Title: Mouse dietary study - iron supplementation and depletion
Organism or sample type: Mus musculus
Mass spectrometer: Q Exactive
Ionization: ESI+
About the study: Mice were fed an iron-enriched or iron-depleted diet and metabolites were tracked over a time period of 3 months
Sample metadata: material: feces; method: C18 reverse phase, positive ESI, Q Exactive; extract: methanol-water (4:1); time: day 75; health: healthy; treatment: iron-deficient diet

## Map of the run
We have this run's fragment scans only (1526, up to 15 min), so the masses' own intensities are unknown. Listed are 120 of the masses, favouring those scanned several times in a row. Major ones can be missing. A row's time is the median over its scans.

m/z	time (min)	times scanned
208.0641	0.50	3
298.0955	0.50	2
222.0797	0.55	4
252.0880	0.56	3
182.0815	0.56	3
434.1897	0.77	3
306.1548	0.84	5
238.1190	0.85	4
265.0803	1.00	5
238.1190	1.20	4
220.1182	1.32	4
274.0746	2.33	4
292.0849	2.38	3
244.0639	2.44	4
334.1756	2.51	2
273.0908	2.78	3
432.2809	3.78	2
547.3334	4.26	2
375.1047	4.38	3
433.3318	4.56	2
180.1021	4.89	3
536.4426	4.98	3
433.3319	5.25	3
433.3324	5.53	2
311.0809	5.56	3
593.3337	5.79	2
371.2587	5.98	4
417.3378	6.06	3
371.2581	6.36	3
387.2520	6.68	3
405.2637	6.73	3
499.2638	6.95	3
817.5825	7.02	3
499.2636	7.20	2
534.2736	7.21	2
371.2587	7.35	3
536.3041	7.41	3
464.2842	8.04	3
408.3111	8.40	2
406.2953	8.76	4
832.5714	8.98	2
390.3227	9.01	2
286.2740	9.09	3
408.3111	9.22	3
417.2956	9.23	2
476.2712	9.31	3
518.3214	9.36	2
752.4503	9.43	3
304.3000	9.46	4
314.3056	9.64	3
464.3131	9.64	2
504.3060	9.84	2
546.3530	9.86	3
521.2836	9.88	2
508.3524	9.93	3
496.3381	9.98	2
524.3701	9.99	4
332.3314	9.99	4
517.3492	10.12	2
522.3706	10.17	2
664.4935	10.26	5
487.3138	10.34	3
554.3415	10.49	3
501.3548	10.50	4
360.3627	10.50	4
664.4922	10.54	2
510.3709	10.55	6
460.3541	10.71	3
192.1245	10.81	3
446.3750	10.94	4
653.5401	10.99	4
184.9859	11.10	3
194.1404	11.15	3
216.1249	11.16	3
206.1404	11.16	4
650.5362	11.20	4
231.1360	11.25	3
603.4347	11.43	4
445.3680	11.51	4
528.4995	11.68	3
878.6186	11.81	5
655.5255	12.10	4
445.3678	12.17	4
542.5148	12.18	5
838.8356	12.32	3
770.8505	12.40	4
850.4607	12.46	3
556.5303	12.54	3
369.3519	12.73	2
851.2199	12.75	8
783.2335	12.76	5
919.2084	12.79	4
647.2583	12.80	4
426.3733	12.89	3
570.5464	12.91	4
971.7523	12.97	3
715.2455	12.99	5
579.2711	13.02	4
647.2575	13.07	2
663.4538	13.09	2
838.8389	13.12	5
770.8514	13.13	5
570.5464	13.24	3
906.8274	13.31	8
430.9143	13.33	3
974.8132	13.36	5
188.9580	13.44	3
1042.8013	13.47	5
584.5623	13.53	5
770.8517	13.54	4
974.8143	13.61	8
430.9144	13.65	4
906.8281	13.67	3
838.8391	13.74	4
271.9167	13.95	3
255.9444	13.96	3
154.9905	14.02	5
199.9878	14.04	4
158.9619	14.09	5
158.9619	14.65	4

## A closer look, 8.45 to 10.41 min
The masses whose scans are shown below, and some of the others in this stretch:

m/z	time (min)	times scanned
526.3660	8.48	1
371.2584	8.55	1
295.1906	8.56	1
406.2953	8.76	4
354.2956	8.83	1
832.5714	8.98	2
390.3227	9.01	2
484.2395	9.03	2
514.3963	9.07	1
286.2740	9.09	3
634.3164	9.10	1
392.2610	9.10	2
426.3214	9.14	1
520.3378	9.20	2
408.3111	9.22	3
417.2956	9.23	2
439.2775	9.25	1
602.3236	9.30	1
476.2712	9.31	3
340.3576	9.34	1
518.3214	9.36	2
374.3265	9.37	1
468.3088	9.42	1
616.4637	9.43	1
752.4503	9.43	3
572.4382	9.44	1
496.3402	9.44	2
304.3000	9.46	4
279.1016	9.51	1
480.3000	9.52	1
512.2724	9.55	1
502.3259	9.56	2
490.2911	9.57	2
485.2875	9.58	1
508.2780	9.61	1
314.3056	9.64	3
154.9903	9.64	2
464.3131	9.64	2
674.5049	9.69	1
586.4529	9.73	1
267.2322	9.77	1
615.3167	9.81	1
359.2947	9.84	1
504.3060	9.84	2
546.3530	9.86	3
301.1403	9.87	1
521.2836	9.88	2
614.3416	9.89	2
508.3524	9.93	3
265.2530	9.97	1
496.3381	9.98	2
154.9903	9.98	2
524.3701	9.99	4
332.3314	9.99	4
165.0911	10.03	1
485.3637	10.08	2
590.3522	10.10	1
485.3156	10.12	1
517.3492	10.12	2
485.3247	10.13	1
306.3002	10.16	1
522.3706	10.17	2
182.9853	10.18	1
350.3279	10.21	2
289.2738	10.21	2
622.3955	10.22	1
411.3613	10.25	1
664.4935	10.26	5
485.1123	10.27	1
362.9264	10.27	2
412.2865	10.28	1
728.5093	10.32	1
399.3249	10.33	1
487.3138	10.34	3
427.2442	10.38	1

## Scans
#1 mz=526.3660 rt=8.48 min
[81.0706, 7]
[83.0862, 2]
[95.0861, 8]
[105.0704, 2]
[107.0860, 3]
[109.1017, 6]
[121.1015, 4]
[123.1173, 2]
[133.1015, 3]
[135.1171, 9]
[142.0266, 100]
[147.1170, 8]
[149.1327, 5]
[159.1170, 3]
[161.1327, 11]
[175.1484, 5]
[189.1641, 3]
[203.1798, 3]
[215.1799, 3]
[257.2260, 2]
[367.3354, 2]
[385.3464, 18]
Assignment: Level 3: related to the [M+H]+ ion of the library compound, CC(C)CCCC(C)C1CCC2C3CC=C4CC(OP(=O)(O)OCCN)CCC4(C)C3CCC12C, with +O (+15.9949 Da). That gives C29H52NO5P ([M+H]+). Likely change: an extra oxygen (hydroxylated or oxidized form).
Peaks: 81.0706 = C6H9+ | 83.0862 = C6H11+ | 95.0861 = C7H11+ | 105.0704 = C8H9+ | 107.0860 = C8H11+ | 109.1017 = C8H13+ | 121.1015 = C9H13+ | 123.1173 = C9H15+ | 133.1015 = C10H13+ | 135.1171 = C10H15+ | 142.0266 = C2H9NO4P+ | 147.1170 = C11H15+ | 149.1327 = C11H17+ | 159.1170 = C12H15+ | 161.1327 = C12H17+ | 175.1484 = C13H19+ | 189.1641 = C14H21+ | 203.1798 = C15H23+ | 215.1799 = C16H23+ | 385.3464 = C27H45O+ (loss of C2H8NO4P)

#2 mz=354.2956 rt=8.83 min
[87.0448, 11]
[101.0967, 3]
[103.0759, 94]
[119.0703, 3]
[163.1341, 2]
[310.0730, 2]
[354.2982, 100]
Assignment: Small ions: 103.0759 C5H11O2+, 87.0448 C4H7O2+.

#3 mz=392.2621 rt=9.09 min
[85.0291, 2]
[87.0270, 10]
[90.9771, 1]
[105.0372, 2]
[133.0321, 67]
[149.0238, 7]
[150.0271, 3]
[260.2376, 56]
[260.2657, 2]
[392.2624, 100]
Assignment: Tentative formulas, best first: C23H38NO2S+ 0.49.

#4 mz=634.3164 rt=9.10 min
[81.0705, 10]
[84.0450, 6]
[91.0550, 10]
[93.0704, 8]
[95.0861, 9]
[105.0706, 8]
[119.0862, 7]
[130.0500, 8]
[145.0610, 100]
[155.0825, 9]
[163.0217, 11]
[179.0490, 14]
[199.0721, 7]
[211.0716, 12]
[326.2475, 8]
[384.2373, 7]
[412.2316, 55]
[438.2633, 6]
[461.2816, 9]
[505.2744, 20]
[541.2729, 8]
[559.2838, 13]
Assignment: Tentative formulas, best first: C32H48N3O8S+ 0.16. Losses from the precursor: C2H5NO2 to 559.2838, C5H7NO3 to 505.2744. Small ions: 155.0825 C7H11N2O2+, 145.0610 C5H9N2O3+, 130.0500 C5H8NO3+, 119.0862 C9H11+, 105.0706 C8H9+, 95.0861 C7H11+, 93.0704 C7H9+, 91.0550 C7H7+, 84.0450 C4H6NO+, 81.0705 C6H9+.

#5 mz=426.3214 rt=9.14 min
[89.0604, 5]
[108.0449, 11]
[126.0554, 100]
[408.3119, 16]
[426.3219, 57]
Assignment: Ion formula C24H44NO5+; adduct and structure open. Estimated probability 0.97.
Peaks: 108.0449 = C6H6NO+ | 126.0554 = C6H8NO2+ | 408.3119 = C24H42NO4+ (loss of H2O) | 426.3219 = C24H44NO5+ (precursor)

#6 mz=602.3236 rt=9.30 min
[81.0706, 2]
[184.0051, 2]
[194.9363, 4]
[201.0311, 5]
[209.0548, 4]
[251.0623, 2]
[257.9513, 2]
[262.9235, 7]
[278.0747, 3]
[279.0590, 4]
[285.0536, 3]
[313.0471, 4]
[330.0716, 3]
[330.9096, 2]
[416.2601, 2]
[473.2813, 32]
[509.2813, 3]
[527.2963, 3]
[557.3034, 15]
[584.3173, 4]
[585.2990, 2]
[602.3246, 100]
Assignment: C30H49N3NaO6S+; most likely C30H49N3O6S as [M+Na]+. No structure assigned. Estimated probability 0.91.
Peaks: 81.0706 = C6H9+ | 184.0051 = C5H7NNaO3S+ | 209.0548 = C7H10N2NaO4+ | 251.0623 = C13H12N2NaS+ | 473.2813 = C25H42N2NaO3S+ (loss of C5H7NO3) | 509.2813 = C28H42N2NaO3S+ (loss of C2H7NO3) | 527.2963 = C30H43N2O4S+ | 557.3034 = C29H46N2NaO5S+ (loss of CH3NO) | 585.2990 = C30H46N2NaO6S+ (loss of NH3) | 602.3246 = C30H49N3NaO6S+ (precursor)
Possible structures for C30H49N3O6S [M+Na]+ (probability): 44% CC(C)=CCCC(C)=CCCC(C)=CCCC(C)=CCSCC(NC(=O)CCC(N)C(=O)O)C(=O)NCC(=O)O | 5% CC(C)=CCCC(C)=CCCC(C)=CCCC(C)=CCNC(CCC(=O)NC(CS)C(=O)NCC(=O)O)C(=O)O | 51% something else

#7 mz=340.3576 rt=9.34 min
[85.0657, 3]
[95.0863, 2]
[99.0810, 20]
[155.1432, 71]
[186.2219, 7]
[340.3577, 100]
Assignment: Ion formula C22H46NO+; adduct and structure open. Estimated probability 0.99.
Peaks: 99.0810 = C6H11O+ | 155.1432 = C10H19O+ (loss of C12H27N) | 186.2219 = C12H28N+ (loss of C10H18O) | 340.3577 = C22H46NO+ (precursor)

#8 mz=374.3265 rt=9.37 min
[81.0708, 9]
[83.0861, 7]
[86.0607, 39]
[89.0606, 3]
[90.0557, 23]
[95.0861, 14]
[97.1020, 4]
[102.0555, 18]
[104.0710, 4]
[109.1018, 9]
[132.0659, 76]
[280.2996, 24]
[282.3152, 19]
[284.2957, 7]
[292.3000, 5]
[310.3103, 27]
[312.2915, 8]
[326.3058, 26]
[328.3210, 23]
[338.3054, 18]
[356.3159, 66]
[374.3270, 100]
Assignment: C21H44NO4+; most likely C21H43NO4 as [M+H]+. No structure assigned. Estimated probability 0.99.
Peaks: 81.0708 = C6H9+ | 83.0861 = C6H11+ | 86.0607 = C4H8NO+ | 90.0557 = C3H8NO2+ | 95.0861 = C7H11+ | 97.1020 = C7H13+ | 102.0555 = C4H8NO2+ | 104.0710 = C4H10NO2+ | 109.1018 = C8H13+ | 132.0659 = C5H10NO3+ | 280.2996 = C19H38N+ (loss of C2H6O4) | 284.2957 = C18H38NO+ (loss of C3H6O3) | 292.3000 = C20H38N+ | 310.3103 = C20H40NO+ (loss of CH2O2 + H2O) | 312.2915 = C19H38NO2+ (loss of C2H6O2) | 326.3058 = C20H40NO2+ (loss of CH4O2) | 328.3210 = C20H42NO2+ (loss of CH2O2) | 338.3054 = C21H40NO2+ (loss of 2 H2O) | 356.3159 = C21H42NO3+ (loss of H2O) | 374.3270 = C21H44NO4+ (precursor)
Possible structures for C21H43NO4 [M+H]+ (probability): 20% CCCCCCCCCCCCCCCC(O)C(CO)NC(C)C(=O)O (in silico) | 80% something else

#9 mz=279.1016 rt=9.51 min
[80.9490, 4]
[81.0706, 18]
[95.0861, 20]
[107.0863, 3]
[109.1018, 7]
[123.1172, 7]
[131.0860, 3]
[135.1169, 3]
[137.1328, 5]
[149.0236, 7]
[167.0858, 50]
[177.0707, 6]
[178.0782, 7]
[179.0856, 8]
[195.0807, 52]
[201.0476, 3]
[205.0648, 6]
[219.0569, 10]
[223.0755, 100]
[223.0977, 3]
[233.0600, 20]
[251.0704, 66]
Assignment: Ion formula C18H15O3+; adduct and structure open. Estimated probability 0.99.
Peaks: 81.0706 = C6H9+ (loss of C12H6O3) | 149.0236 = C8H5O3+ (loss of C10H10) | 167.0858 = C13H11+ (loss of C5H4O3) | 177.0707 = C14H9+ (loss of C4H6O3) | 179.0856 = C14H11+ (loss of C4H4O3) | 195.0807 = C14H11O+ (loss of C4H4O2) | 205.0648 = C15H9O+ (loss of C3H6O2) | 223.0755 = C15H11O2+ (loss of C3H4O) | 233.0600 = C16H9O2+ (loss of C2H6O) | 251.0704 = C16H11O3+ (loss of C2H4)

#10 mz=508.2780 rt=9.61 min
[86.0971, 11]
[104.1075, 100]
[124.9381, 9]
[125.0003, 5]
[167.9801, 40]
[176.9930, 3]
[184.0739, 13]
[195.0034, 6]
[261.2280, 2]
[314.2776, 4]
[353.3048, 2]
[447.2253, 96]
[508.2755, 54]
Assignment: Small ions: 104.1075 C5H14NO+, 86.0971 C5H12N+.

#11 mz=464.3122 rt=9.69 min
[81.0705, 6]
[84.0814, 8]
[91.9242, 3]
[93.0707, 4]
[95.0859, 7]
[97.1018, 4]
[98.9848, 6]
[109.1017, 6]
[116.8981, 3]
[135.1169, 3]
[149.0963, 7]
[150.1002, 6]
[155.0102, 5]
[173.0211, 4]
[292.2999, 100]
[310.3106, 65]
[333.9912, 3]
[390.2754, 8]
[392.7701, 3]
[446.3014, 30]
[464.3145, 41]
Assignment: LPE O-18:2, C23H46NO6P, [M+H]+ (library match). Double-bond position and branching are not determined.
Peaks: 81.0705 = C6H9+ | 84.0814 = C5H10N+ | 93.0707 = C7H9+ | 95.0859 = C7H11+ | 97.1018 = C7H13+ | 98.9848 = H4O4P+ | 109.1017 = C8H13+ | 135.1169 = C10H15+ | 155.0102 = C3H8O5P+ | 292.2999 = C20H38N+ (loss of C3H9O6P) | 310.3106 = C20H40NO+ (loss of C3H7O5P) | 464.3145 = C23H47NO6P+ (precursor)

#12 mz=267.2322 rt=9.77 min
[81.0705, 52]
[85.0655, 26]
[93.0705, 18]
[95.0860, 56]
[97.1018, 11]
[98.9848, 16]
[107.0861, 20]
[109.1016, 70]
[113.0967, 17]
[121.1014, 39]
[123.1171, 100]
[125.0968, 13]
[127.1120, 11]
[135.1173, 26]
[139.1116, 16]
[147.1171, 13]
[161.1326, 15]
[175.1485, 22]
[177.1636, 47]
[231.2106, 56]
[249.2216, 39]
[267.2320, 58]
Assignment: C17H31O2+; most likely C17H30O2 as [M+H]+. No structure assigned. Estimated probability 0.77.
Peaks: 81.0705 = C6H9+ (loss of C11H22O2) | 85.0655 = C5H9O+ (loss of C12H22O) | 93.0705 = C7H9+ (loss of C10H22O2) | 95.0860 = C7H11+ (loss of C10H20O2) | 97.1018 = C7H13+ (loss of C10H18O2) | 107.0861 = C8H11+ (loss of C9H20O2) | 109.1016 = C8H13+ (loss of C9H18O2) | 113.0967 = C7H13O+ (loss of C10H18O) | 121.1014 = C9H13+ (loss of C8H18O2) | 123.1171 = C9H15+ (loss of C8H16O2) | 125.0968 = C8H13O+ (loss of C9H18O) | 127.1120 = C8H15O+ (loss of C9H16O) | 135.1173 = C10H15+ (loss of C7H16O2) | 139.1116 = C9H15O+ (loss of C8H16O) | 177.1636 = C13H21+ (loss of C4H10O2) | 231.2106 = C17H27+ (loss of 2 H2O) | 249.2216 = C17H29O+ (loss of H2O) | 267.2320 = C17H31O2+ (precursor)

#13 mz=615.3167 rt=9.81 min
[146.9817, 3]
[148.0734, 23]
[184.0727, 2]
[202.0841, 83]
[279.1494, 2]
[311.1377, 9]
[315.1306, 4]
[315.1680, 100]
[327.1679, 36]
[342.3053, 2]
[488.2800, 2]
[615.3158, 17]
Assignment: C33H44N4NaO6+; most likely C33H44N4O6 as [M+Na]+. No structure assigned. Estimated probability 0.96.
Peaks: 148.0734 = C7H11NNaO+ | 202.0841 = C10H13NNaO2+ | 311.1377 = C16H20N2NaO3+ | 315.1306 = C12H19N4O6+ | 615.3158 = C33H44N4NaO6+ (precursor)
Possible structures for C33H44N4O6 [M+Na]+ (probability): 14% C=CC1=C(C)C(Cc2[nH]c(CC3=C(CCC(=O)O)C(C)C(=CC4NC(=O)C(C)C4CC)N3)c(CCC(=O)O)c2C)NC1=O | 86% something else

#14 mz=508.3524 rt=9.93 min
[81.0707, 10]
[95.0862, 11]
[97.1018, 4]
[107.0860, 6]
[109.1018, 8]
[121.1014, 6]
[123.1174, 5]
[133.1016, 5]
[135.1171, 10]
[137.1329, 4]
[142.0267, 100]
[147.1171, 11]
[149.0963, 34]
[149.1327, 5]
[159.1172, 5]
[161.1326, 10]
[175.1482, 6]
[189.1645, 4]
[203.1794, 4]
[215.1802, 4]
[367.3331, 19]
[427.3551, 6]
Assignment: C29H51NO4P+; most likely C29H50NO4P as [M+H]+. No structure assigned. Estimated probability 0.76. Likely class: Steroids and steroid derivatives.
Peaks: 81.0707 = C6H9+ | 95.0862 = C7H11+ | 107.0860 = C8H11+ | 109.1018 = C8H13+ | 121.1014 = C9H13+ | 123.1174 = C9H15+ | 133.1016 = C10H13+ | 135.1171 = C10H15+ | 137.1329 = C10H17+ | 142.0267 = C2H9NO4P+ | 147.1171 = C11H15+ | 149.0963 = C10H13O+ | 149.1327 = C11H17+ | 159.1172 = C12H15+ | 161.1326 = C12H17+ | 175.1482 = C13H19+
Possible structures for C29H50NO4P [M+H]+ (probability): 13% CC(C)=CCCC(C)C1CCC2C3CC=C4CC(OP(=O)(O)OCCN)CCC4(C)C3CCC12C (in silico) | 87% something else

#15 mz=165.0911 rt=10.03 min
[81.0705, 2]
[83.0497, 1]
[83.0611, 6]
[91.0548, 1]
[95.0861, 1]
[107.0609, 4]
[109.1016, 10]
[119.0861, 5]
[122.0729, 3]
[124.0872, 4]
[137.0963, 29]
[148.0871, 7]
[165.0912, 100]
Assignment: Ion formula C10H13O2+; adduct and structure open. May be an in-source fragment. Estimated probability 0.99.
Peaks: 81.0705 = C6H9+ (loss of C4H4O2) | 109.1016 = C8H13+ (loss of C2O2) | 119.0861 = C9H11+ (loss of CH2O2) | 137.0963 = C9H13O+ (loss of CO) | 165.0912 = C10H13O2+ (precursor)

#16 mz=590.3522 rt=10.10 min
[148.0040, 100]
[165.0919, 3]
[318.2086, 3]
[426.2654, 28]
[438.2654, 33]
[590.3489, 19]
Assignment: C31H53NNaO6S+; most likely C31H53NO6S as [M+Na]+. No structure assigned. Estimated probability 0.83.
Peaks: 426.2654 = C21H41NNaO4S+ (loss of C10H12O2) | 438.2654 = C22H41NNaO4S+ (loss of C9H12O2) | 590.3489 = C31H53NNaO6S+ (precursor)
Possible structures for C31H53NO6S [M+Na]+ (probability): 15% Cc1c(C)c2c(c(C)c1O)CCC(C)(CCCC(C)CCCC(C)CCCC(C)C(=O)NCCS(=O)(=O)O)O2 (in silico) | 85% something else

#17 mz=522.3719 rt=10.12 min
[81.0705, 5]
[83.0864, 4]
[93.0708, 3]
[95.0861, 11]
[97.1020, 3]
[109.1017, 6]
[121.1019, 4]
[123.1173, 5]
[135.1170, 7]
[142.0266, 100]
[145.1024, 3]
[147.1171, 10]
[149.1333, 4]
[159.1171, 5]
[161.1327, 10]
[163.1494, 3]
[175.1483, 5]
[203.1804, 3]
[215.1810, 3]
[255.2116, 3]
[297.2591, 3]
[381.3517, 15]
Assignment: C30H53NO4P+; most likely C30H52NO4P as [M+H]+. No structure assigned. Estimated probability 0.75.
Peaks: 81.0705 = C6H9+ | 83.0864 = C6H11+ | 95.0861 = C7H11+ | 109.1017 = C8H13+ | 123.1173 = C9H15+ | 135.1170 = C10H15+ | 142.0266 = C2H9NO4P+ | 147.1171 = C11H15+ | 159.1171 = C12H15+ | 161.1327 = C12H17+ | 175.1483 = C13H19+ | 381.3517 = C28H45+ (loss of C2H8NO4P)
Possible structures for C30H52NO4P [M+H]+ (probability): 12% CC(C)C(C)C=CC(C)C1CCC2C3CC=C4CC(OP(=O)(O)OCCN)CCC4(C)C3CCC12C (in silico) | 88% something else

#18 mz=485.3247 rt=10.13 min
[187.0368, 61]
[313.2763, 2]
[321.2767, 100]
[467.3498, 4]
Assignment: Ion formula C28H46NaO5+; adduct and structure open. Another ion of the same compound would help confirm this. Estimated probability 0.95.
Peaks: 187.0368 = C9H8NaO3+ | 321.2767 = C19H38NaO2+ (loss of C9H8O3)

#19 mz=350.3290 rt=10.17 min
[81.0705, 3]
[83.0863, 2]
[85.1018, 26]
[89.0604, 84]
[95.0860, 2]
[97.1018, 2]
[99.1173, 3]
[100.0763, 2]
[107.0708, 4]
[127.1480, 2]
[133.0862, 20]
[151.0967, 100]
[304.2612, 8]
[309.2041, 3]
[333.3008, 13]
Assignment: Small ions: 133.0862 C6H13O3+, 89.0604 C4H9O2+, 85.1018 C6H13+.

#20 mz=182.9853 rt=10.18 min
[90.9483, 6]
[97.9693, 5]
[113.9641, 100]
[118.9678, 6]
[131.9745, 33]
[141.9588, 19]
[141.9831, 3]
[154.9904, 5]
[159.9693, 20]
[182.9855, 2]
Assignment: Likely inorganic or metal-containing ion. Estimated probability 0.80.

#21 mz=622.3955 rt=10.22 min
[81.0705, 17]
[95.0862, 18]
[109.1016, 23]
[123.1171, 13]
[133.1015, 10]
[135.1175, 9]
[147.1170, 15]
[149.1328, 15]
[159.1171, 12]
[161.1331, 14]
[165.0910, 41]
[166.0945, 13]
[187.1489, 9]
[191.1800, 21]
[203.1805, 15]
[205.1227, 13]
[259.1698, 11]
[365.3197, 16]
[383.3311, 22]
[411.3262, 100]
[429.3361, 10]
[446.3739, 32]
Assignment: Small ions: 161.1331 C12H17+, 159.1171 C12H15+, 149.1328 C11H17+, 147.1170 C11H15+, 135.1175 C10H15+, 133.1015 C10H13+, 123.1171 C9H15+, 109.1016 C8H13+, 95.0862 C7H11+, 81.0705 C6H9+.

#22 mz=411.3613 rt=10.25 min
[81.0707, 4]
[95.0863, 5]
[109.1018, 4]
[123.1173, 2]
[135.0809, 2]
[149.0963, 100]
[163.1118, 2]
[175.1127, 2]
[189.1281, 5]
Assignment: C29H47O+; most likely C29H46O as [M+H]+. No structure assigned. Estimated probability 0.81.
Peaks: 81.0707 = C6H9+ | 95.0863 = C7H11+ | 109.1018 = C8H13+ | 149.0963 = C10H13O+ | 189.1281 = C13H17O+
Possible structures for C29H46O [M+H]+ (probability): 13% CC(C)=CCCC(C)CCCC(C)=CCCC1(C)CCc2cc(C)c(C)c(C)c2O1 | 7% CC(C)=CCCC(C)=CCCC(C)CCCC1(C)CCc2c(C)cc(C)c(C)c2O1 (in silico) | 80% something else

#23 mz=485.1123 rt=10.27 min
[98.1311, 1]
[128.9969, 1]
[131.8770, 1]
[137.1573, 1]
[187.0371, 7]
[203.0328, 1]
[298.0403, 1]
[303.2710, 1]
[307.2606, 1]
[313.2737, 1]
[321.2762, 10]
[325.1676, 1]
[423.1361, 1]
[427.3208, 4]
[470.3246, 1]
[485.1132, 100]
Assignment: Ion formula C23H21F3N2NaO3S+; adduct and structure open. Another ion of the same compound would help confirm this.

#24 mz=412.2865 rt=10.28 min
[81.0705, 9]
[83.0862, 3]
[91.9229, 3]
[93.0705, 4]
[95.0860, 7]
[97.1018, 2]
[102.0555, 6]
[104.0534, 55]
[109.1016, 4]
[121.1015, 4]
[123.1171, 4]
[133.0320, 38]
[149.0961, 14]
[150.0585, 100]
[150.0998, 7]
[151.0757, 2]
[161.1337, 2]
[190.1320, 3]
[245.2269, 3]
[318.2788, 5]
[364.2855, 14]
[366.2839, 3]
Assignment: Tentatively the lipid FA 18:2 amide of methionine (C23H41NO3S, [M+H]+). Estimated probability 0.67.
Peaks: 81.0705 = C6H9+ | 95.0860 = C7H11+ | 102.0555 = C4H8NO2+ | 104.0534 = C4H10NS+ | 109.1016 = C8H13+ | 133.0320 = C5H9O2S+ | 149.0961 = C10H13O+ | 150.0585 = C5H12NO2S+ | 318.2788 = C21H36NO+ (loss of C2H6O2S) | 364.2855 = C22H38NO3+ (loss of CH4S)

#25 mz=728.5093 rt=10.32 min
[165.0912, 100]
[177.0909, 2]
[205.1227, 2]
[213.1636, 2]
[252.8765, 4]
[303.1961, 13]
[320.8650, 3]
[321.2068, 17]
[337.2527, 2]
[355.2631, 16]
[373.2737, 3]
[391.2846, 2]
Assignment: Tentative formulas, best first: C43H70NO8+ 0.68. If right, neutral C43H69NO8, [M+H]+. Under C43H70NO8+: fragment formulas: 355.2631 C24H35O2+, 321.2068 C19H29O4+, 303.1961 C19H27O3+, 165.0912 C10H13O2+.

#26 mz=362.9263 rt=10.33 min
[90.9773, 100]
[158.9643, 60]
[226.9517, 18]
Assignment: Likely salt cluster ion. Estimated probability 0.94.

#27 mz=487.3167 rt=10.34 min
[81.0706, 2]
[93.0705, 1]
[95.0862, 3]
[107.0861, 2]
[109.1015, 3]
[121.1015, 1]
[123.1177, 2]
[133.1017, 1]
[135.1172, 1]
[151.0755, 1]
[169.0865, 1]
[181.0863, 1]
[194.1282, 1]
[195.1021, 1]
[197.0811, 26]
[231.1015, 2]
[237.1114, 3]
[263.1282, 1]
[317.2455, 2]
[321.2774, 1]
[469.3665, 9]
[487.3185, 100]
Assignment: Small ions: 135.1172 C10H15+, 123.1177 C9H15+, 109.1015 C8H13+, 107.0861 C8H11+, 95.0862 C7H11+, 81.0706 C6H9+.

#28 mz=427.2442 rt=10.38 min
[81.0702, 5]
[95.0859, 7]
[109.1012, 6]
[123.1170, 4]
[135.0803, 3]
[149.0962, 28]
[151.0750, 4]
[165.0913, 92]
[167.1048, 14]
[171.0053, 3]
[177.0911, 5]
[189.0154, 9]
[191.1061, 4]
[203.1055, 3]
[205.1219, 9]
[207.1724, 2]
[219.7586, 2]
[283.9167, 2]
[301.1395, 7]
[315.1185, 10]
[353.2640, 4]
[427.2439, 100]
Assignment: Small ions: 149.0962 C10H13O+, 109.1012 C8H13+, 95.0859 C7H11+, 81.0702 C6H9+.

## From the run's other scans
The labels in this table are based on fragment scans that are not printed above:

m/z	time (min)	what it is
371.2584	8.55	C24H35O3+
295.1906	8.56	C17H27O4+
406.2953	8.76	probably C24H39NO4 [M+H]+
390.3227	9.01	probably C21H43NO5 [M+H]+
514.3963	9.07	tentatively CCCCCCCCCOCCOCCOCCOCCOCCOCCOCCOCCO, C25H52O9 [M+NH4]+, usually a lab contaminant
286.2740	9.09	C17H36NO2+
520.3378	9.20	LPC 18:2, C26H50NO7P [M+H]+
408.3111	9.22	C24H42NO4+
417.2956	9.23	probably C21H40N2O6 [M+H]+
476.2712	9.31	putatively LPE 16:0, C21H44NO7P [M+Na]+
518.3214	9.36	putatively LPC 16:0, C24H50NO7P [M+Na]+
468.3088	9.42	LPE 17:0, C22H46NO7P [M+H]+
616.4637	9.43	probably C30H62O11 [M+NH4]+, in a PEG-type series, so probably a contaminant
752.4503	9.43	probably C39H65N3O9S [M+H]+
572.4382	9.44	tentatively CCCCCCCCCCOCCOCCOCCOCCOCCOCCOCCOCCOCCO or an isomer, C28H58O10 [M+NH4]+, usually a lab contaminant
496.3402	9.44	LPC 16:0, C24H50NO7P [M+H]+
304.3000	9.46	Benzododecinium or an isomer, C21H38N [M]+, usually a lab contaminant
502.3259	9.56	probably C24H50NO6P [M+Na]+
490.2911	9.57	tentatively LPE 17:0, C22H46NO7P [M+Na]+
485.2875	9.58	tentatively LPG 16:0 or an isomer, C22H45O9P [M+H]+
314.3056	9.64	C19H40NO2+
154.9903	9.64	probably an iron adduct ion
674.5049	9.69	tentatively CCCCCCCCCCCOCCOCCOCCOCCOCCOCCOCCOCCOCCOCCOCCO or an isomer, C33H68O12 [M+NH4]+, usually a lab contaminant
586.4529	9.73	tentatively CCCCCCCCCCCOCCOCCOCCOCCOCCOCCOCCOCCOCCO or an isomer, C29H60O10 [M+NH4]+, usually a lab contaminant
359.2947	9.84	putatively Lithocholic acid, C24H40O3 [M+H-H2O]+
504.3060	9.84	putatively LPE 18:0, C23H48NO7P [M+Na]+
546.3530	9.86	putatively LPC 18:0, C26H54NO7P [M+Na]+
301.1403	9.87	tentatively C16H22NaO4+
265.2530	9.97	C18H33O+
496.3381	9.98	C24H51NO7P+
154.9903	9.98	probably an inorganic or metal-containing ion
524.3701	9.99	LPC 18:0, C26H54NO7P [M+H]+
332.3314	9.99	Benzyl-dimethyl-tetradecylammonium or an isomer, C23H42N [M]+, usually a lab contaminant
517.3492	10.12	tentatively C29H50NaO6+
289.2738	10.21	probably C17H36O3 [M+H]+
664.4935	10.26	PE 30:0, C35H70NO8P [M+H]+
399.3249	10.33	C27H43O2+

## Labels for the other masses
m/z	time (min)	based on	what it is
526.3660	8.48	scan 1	probably C29H52NO5P [M+H]+
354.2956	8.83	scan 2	unknown
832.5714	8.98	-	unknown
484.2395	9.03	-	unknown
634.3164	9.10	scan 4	unknown
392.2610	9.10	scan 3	unknown
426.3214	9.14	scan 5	C24H44NO5+
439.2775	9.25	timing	probably [M+Na]+ of the molecule that gives 417.2956 (C21H40N2O6)
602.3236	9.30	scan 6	probably C30H49N3O6S [M+Na]+
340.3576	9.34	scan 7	C22H46NO+
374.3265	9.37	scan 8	probably C21H43NO4 [M+H]+
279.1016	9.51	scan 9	C18H15O3+
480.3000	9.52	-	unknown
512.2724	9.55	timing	probably [M+2Na-H]+ of the molecule that gives 490.2911 (tentatively LPE 17:0)
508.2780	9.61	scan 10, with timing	probably [M+2Na-H]+ of the molecule that gives 464.3131 (putatively LPE O-18:2)
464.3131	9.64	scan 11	putatively LPE O-18:2, C23H46NO6P [M+H]+
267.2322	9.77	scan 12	probably C17H30O2 [M+H]+
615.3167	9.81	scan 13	probably C33H44N4O6 [M+Na]+
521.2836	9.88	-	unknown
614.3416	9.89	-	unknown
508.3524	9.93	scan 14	probably C29H50NO4P [M+H]+
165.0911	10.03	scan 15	C10H13O2+
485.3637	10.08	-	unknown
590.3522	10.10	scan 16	probably C31H53NO6S [M+Na]+
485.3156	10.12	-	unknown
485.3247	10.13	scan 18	probably C28H46NaO5+
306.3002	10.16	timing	probably [M+NH4]+ of the molecule that gives 289.2738 (C17H36O3)
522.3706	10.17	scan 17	probably C30H52NO4P [M+H]+
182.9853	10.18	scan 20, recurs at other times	probably an inorganic or metal-containing ion (perhaps background, or a peak's tail)
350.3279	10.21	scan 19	unknown
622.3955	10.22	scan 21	unknown
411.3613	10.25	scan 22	probably C29H46O [M+H]+
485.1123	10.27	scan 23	probably C23H21F3N2NaO3S+
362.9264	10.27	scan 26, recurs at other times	probably a salt cluster ion (perhaps background, or a peak's tail)
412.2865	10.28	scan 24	tentatively FA 18:2 amide of methionine, C23H41NO3S [M+H]+
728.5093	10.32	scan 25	unknown
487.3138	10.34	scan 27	unknown
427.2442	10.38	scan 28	unknown

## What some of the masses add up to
- At 9.23 min, 2 masses probably come from one molecule, C21H40N2O6: 417.2956 [M+H]+ and 439.2775 [M+Na]+.
- At 9.57 min, 2 masses probably come from one molecule, tentatively LPE 17:0 (C22H46NO7P): 490.2911 [M+Na]+ and 512.2724 [M+2Na-H]+.
- At 9.64 min, 2 masses probably come from one molecule, putatively LPE O-18:2 (C23H46NO6P): 464.3131 [M+H]+ and 508.2780 [M+2Na-H]+.
- At 10.21 min, 2 masses probably come from one molecule, C17H36O3: 289.2738 [M+H]+ and 306.3002 [M+NH4]+.